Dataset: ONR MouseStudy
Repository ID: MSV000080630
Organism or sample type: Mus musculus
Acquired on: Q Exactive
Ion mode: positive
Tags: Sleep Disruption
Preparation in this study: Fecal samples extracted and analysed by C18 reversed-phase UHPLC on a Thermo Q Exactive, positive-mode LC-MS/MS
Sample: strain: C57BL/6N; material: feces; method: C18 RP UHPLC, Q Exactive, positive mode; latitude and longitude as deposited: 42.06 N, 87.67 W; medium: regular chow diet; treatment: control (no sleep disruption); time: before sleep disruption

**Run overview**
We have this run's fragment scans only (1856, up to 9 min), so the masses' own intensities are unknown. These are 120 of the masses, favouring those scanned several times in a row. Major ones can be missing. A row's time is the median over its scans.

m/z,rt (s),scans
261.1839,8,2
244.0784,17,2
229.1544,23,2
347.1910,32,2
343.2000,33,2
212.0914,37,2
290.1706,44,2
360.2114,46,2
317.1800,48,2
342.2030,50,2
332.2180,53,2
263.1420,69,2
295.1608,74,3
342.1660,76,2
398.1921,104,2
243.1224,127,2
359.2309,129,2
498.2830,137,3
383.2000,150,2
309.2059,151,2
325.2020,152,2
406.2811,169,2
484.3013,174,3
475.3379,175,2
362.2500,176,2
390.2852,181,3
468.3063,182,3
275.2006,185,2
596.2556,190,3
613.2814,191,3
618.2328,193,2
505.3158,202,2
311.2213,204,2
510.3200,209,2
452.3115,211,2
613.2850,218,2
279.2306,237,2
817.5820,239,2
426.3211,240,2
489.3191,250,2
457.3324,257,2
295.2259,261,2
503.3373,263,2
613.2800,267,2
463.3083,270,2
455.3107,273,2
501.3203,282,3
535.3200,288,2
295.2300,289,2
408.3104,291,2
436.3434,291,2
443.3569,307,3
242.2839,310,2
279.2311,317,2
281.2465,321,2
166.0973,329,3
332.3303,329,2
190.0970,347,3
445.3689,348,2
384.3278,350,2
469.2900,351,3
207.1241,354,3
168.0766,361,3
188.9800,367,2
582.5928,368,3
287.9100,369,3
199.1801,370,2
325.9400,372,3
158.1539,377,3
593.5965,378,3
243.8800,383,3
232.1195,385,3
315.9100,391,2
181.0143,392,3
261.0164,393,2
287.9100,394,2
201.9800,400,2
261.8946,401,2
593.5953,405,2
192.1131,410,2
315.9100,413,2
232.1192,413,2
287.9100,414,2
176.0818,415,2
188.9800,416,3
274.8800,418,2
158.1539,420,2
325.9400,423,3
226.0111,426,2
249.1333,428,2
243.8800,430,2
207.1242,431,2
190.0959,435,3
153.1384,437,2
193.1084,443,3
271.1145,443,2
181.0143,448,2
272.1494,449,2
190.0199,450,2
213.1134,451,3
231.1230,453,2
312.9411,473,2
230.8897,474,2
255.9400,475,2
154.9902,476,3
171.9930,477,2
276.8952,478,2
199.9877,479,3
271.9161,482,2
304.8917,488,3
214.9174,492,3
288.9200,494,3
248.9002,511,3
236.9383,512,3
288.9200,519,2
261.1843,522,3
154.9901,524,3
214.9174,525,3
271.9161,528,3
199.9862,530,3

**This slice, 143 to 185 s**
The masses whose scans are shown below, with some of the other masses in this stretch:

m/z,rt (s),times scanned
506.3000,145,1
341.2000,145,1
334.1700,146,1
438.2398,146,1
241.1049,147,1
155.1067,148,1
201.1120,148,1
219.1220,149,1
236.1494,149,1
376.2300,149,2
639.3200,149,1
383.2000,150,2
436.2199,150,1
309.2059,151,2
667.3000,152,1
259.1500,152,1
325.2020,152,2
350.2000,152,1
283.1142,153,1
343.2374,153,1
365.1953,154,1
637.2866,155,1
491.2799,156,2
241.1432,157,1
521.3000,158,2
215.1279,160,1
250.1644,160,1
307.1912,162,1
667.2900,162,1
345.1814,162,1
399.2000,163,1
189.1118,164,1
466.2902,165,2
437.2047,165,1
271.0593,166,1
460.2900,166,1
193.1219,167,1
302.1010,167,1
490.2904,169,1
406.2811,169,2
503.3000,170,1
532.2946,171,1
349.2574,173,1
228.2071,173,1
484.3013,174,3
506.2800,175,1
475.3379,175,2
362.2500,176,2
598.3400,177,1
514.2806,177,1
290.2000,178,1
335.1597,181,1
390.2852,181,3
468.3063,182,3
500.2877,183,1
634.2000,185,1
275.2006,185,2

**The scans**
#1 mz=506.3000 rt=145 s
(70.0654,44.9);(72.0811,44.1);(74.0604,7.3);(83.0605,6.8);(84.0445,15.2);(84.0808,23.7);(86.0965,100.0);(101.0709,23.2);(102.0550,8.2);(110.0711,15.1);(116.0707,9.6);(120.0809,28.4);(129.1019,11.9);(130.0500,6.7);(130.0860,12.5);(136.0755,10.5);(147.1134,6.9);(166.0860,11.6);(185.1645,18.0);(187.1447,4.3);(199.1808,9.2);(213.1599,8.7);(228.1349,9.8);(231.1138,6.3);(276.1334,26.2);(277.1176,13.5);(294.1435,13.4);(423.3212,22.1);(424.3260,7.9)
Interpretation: Assigned product ions: 86.0965 C5H12N+, 72.0811 C4H10N+, 70.0654 C4H8N+. C25H40N5O6+; most likely C25H39N5O6 as [M+H]+. No structure assigned. Confidence 0.93. Likely class: Polypeptides.
Ranked candidates for C25H39N5O6 [M+H]+:
  0.15 CCC(C)C(N)C(=O)NC(C(=O)NC(CCC(N)=O)C(=O)NC(Cc1ccccc1)C(=O)O)C(C)C (in silico)
  0.85 other

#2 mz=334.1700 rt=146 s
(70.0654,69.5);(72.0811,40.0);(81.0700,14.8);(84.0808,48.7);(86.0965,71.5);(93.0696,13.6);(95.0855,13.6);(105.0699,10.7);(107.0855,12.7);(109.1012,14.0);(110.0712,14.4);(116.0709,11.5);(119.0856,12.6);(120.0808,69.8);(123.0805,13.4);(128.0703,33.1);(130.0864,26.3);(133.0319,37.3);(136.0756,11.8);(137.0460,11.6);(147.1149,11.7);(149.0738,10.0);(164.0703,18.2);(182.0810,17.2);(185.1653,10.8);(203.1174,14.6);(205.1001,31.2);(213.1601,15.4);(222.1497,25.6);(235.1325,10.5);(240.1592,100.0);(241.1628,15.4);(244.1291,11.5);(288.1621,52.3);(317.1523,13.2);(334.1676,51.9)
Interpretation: Low-mass fragments fit 120.0808 C8H10N+, 86.0965 C5H12N+, 84.0808 C5H10N+, 72.0811 C4H10N+, 70.0654 C4H8N+. No confident formula. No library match.

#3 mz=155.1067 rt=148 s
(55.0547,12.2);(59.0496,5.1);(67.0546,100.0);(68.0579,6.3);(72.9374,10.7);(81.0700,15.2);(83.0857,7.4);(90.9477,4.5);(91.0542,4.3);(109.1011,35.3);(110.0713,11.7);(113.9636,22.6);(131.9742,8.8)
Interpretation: The ion is C9H15O2+. Possibly formed in the source. Confidence 1.00.

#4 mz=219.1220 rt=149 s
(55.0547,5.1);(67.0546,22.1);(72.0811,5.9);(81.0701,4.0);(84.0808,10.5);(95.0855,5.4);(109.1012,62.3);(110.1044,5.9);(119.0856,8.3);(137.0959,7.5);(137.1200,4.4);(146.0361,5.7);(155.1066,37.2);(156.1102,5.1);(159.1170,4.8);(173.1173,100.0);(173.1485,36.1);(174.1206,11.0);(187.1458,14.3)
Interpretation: Neutral losses: CH2O2 to 173.1173, CH2O2 + H2O to 155.1066. Low-mass fragments fit 119.0856 C9H11+, 109.1012 C8H13+, 84.0808 C5H10N+, 72.0811 C4H10N+, 67.0546 C5H7+. No confident formula. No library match.

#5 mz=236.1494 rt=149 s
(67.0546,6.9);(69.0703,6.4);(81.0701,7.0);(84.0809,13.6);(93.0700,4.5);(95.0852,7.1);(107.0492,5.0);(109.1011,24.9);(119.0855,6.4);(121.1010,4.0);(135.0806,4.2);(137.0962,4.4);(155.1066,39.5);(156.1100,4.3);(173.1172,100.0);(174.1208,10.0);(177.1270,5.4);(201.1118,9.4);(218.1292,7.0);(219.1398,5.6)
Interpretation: Assigned ions: 201.1118 C10H17O4+, 173.1172 C9H17O3+, 155.1066 C9H15O2+, 109.1011 C8H13+, 95.0852 C7H11+, 81.0701 C6H9+. C10H22NO5+; most likely C10H18O5 as [M+NH4]+. No structure assigned. Confidence 0.95.
Ranked candidates for C10H18O5 [M+NH4]+:
  0.24 2-Hydroxydecanedioic acid, O=C(O)CCCCCCCC(O)C(=O)O
  0.76 other

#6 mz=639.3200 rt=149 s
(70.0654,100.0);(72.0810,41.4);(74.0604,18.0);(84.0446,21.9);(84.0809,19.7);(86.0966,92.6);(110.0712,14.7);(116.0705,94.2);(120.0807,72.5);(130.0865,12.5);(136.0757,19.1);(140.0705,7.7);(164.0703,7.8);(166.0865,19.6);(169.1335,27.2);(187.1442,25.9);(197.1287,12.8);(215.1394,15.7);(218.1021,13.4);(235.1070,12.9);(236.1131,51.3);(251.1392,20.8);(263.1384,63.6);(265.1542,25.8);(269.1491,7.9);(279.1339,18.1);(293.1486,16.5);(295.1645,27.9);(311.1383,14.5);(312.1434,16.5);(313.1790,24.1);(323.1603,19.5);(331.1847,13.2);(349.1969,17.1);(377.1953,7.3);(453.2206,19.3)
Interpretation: Fragment formulas: 116.0705 C5H10NO2+, 70.0654 C4H8N+. C30H47N4O11+; most likely C30H46N4O11 as [M+H]+. No structure assigned. Confidence 0.90.
Ranked candidates for C30H46N4O11 [M+H]+:
  0.11 CC(C)CC(NC(=O)C(NCC(=O)C(O)C(O)C(O)CO)C(C)O)C(=O)NC(Cc1ccccc1)C(=O)N1CCCC1C(=O)O (in silico)
  0.10 CCC(C)C(NC(=O)C(NCC(=O)C(O)C(O)C(O)CO)C(C)O)C(=O)NC(Cc1ccccc1)C(=O)N1CCCC1C(=O)O (in silico)
  0.79 other

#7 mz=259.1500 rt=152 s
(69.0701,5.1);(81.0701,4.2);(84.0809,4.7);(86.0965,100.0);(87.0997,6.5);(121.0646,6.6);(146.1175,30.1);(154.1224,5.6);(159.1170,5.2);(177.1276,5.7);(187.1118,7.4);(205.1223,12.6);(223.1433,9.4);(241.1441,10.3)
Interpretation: Low-mass fragments fit 159.1170 C12H15+, 69.0701 C5H9+. No confident formula. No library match.

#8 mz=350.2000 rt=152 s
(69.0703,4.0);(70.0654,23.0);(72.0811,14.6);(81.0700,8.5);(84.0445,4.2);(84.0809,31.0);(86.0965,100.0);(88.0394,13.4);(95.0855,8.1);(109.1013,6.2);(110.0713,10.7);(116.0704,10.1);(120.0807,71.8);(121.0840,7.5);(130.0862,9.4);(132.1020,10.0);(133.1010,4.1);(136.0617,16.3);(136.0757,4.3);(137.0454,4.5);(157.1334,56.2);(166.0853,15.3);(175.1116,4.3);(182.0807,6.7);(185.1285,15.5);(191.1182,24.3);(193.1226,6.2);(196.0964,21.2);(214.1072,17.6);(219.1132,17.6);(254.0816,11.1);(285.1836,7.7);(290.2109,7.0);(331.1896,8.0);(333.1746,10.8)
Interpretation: Neutral losses: NH3 to 333.1746. Low-mass fragments fit 120.0807 C8H10N+, 86.0965 C5H12N+, 84.0809 C5H10N+, 72.0811 C4H10N+, 70.0654 C4H8N+. No confident formula. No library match.

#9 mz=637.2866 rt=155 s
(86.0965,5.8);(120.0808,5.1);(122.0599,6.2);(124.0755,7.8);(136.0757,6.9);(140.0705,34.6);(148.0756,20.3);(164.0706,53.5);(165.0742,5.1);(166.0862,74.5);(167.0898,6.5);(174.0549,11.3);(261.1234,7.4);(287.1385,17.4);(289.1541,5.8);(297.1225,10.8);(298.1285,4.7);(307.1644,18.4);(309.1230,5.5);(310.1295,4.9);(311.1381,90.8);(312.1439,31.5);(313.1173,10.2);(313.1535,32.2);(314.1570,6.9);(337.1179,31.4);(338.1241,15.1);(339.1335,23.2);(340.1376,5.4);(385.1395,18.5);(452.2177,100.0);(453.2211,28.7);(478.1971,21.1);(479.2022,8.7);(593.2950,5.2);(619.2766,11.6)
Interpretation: Peaks explained: 452.2177 C25H30N3O5+, 311.1381 C18H19N2O3+, 166.0862 C9H12NO2+, 164.0706 C9H10NO2+. C33H41N4O9+; most likely C33H40N4O9 as [M+H]+. No structure assigned. Confidence 0.92.
Ranked candidates for C33H40N4O9 [M+H]+:
  0.06 CC1=C(CCC(=O)O)C(=Cc2[nH]c(CC3NC(=O)C(C(O)CO)=C3C)c(C)c2CCC(=O)O)N=C1C=C1NC(=O)C(C)=C1CCO (in silico)
  0.04 Cc1c(C=O)[nH]c(Cc2[nH]c3c(c2C)C(=O)C(C(=O)O)C3c2[nH]c(CC3NC(=O)C(CO)C3C)c(C)c2CCC(=O)O)c1CCO (in silico)
  0.90 other

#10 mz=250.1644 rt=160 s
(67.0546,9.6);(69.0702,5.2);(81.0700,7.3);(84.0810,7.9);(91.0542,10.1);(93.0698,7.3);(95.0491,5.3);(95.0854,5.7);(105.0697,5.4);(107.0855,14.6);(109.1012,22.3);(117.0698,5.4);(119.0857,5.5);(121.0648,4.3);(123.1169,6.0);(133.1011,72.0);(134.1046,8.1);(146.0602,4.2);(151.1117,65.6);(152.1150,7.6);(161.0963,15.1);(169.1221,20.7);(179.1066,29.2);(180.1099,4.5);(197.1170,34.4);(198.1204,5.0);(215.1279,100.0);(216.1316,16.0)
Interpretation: Assigned ions: 215.1279 C11H19O4+, 197.1170 C11H17O3+, 179.1066 C11H15O2+, 151.1117 C10H15O+, 133.1011 C10H13+, 109.1012 C8H13+. The ion is C11H24NO5+. Confidence 1.00.

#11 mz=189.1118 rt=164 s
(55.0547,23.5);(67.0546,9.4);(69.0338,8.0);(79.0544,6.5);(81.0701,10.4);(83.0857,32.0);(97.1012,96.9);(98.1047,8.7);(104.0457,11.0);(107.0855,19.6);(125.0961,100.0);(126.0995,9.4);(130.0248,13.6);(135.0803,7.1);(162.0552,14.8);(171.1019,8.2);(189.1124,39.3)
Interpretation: Fragment formulas: 125.0961 C8H13O+, 97.1012 C7H13+, 83.0857 C6H11+, 55.0547 C4H7+. Level 2: Azelaic acid | C9H16O4 | [M+H]+ | O=C(O)CCCCCCCC(=O)O In shorthand, FA 9:1;O2.

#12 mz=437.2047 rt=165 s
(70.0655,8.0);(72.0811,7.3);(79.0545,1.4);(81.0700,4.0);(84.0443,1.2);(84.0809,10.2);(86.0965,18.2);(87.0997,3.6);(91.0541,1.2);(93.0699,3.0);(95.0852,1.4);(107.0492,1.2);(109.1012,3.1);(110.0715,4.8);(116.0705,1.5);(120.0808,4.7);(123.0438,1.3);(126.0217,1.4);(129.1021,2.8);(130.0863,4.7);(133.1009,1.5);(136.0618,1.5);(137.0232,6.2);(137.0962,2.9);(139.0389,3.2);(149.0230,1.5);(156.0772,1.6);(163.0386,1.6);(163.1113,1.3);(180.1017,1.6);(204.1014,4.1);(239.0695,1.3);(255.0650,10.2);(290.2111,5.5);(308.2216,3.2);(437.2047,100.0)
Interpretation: C23H30N2NaO5+; most likely C23H30N2O5 as [M+Na]+. No structure assigned. Another ion of the same compound would help confirm this. Confidence 0.92.

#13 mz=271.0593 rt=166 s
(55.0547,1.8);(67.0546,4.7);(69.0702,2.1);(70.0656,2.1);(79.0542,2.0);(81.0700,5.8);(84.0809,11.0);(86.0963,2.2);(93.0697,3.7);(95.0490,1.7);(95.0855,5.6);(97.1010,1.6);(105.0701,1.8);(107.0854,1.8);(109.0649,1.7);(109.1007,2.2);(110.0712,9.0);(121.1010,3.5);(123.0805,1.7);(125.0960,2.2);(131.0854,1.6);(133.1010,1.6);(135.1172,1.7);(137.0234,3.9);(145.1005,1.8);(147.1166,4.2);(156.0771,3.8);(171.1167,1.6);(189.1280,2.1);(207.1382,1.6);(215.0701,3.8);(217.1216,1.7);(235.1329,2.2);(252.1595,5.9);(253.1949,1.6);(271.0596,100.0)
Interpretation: Low-mass fragments fit 93.0697 C7H9+, 86.0963 C5H12N+, 84.0809 C5H10N+, 81.0700 C6H9+, 67.0546 C5H7+. No confident formula. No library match.

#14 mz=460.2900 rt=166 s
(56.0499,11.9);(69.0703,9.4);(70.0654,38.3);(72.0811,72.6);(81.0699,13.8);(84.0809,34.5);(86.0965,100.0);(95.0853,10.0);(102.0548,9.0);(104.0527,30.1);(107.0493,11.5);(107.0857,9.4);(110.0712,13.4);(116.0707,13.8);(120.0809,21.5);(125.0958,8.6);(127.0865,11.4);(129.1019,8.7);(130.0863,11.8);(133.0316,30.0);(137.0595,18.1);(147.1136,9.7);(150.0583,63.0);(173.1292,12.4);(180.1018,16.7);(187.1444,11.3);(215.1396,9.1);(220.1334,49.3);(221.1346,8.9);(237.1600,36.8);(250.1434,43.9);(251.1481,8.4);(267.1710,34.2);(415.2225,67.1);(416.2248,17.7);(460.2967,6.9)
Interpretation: Low-mass fragments fit 120.0809 C8H10N+, 86.0965 C5H12N+, 84.0809 C5H10N+, 72.0811 C4H10N+, 70.0654 C4H8N+. No confident formula. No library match.

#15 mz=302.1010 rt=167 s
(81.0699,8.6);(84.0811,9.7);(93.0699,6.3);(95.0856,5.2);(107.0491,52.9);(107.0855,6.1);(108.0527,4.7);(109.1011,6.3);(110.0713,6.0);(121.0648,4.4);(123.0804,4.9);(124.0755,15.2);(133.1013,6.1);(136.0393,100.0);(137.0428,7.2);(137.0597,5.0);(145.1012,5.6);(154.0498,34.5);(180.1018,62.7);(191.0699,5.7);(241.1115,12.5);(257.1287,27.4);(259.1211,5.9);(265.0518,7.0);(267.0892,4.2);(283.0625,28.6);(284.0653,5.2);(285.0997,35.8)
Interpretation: Peaks explained: 154.0498 C7H8NO3+, 136.0393 C7H6NO2+, 124.0755 C7H10NO+, 107.0491 C7H7O+. C16H16NO5+; most likely C16H15NO5 as [M+H]+. No structure assigned. Confidence 0.98.

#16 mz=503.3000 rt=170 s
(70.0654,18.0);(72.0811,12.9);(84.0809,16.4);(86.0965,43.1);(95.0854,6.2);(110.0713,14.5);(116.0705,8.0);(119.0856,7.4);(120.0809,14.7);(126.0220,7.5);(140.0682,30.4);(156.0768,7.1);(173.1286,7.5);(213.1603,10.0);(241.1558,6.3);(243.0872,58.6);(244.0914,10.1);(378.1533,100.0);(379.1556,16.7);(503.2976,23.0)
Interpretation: Low-mass fragments fit 120.0809 C8H10N+, 86.0965 C5H12N+, 84.0809 C5H10N+, 72.0811 C4H10N+, 70.0654 C4H8N+. No confident formula. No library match.

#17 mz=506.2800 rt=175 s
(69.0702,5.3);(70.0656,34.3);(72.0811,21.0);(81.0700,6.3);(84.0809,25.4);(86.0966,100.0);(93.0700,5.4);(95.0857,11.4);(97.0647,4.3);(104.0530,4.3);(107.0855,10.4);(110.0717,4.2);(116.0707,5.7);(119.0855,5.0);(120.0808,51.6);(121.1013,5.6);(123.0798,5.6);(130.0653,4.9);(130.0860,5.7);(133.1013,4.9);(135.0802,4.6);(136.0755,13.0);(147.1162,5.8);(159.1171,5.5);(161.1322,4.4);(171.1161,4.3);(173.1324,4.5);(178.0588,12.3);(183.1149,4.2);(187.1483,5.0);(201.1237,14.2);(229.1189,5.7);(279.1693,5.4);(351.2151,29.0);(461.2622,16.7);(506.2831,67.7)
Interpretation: Tentative composition C24H41N3NaO7+. Another ion of the same compound would help confirm this. Confidence 0.53.

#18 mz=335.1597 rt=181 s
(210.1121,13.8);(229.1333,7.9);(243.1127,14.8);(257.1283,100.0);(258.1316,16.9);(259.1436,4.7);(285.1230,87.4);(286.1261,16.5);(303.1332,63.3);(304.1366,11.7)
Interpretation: Assigned ions: 303.1332 C16H19N2O4+, 285.1230 C16H17N2O3+, 257.1283 C15H17N2O2+, 243.1127 C14H15N2O2+, 229.1333 C14H17N2O+, 210.1121 C11H16NO3+. C17H23N2O5+; most likely C17H22N2O5 as [M+H]+. No structure assigned. Confidence 0.99.

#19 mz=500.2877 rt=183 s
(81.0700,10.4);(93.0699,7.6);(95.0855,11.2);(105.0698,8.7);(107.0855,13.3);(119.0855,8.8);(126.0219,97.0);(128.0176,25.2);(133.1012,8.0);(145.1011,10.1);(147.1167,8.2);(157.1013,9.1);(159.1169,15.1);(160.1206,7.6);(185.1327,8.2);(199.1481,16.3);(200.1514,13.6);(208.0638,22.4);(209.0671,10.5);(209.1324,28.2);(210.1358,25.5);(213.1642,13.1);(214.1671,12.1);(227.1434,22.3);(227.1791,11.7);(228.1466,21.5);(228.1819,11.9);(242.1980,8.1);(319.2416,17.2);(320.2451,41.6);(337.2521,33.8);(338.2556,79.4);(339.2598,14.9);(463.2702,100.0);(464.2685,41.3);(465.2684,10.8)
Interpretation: Neutral losses: 2 H2O to 464.2685. Low-mass fragments fit 159.1169 C12H15+, 145.1011 C11H13+, 107.0855 C8H11+, 95.0855 C7H11+, 81.0700 C6H9+. No confident formula. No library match.

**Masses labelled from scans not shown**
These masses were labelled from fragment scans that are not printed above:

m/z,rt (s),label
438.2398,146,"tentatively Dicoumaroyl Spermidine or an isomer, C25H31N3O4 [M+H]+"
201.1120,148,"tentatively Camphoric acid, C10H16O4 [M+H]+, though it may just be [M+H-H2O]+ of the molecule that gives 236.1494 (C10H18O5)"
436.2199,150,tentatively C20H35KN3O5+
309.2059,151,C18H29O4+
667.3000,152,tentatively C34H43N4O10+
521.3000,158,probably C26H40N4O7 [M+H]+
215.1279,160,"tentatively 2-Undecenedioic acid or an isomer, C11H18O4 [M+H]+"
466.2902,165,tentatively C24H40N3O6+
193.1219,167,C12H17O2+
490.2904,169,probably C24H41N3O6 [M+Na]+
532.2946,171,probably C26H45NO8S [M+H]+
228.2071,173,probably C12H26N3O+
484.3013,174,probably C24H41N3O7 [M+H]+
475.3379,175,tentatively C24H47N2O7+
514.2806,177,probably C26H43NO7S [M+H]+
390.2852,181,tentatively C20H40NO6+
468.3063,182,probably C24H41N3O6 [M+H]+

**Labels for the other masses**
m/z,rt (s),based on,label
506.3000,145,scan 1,probably C25H39N5O6 [M+H]+
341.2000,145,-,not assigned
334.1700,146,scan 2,not assigned
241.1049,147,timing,probably [M+Na]+ of the molecule that gives 236.1494 (C10H18O5)
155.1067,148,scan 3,C9H15O2+
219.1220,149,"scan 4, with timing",probably [M+H]+ of the molecule that gives 236.1494 (C10H18O5)
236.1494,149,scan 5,probably C10H18O5 [M+NH4]+
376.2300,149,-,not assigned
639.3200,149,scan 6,probably C30H46N4O11 [M+H]+
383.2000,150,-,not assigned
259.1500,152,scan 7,not assigned
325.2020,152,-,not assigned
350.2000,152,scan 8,not assigned
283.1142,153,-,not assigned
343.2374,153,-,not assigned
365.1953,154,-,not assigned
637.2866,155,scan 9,probably C33H40N4O9 [M+H]+
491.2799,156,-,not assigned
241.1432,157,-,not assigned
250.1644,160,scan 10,C11H24NO5+
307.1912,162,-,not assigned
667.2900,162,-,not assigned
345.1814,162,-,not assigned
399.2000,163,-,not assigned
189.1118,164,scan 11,"putatively Azelaic acid, C9H16O4 [M+H]+"
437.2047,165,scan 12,probably C23H30N2O5 [M+Na]+
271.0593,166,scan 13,not assigned
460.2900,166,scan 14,not assigned
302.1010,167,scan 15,probably C16H15NO5 [M+H]+
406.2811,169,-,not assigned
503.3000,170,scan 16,not assigned
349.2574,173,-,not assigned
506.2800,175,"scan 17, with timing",probably [M+Na]+ of the molecule that gives 484.3013 (C24H41N3O7)
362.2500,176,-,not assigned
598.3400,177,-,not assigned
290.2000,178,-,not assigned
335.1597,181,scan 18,probably C17H22N2O5 [M+H]+
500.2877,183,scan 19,not assigned
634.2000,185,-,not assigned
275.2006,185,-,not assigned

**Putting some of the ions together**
- At 149 s, 3 masses probably come from one molecule, C10H18O5: 236.1494 [M+NH4]+, 219.1220 [M+H]+ and 241.1049 [M+Na]+.
- At 174 s, 2 masses probably come from one molecule, C24H41N3O7: 484.3013 [M+H]+ and 506.2800 [M+Na]+.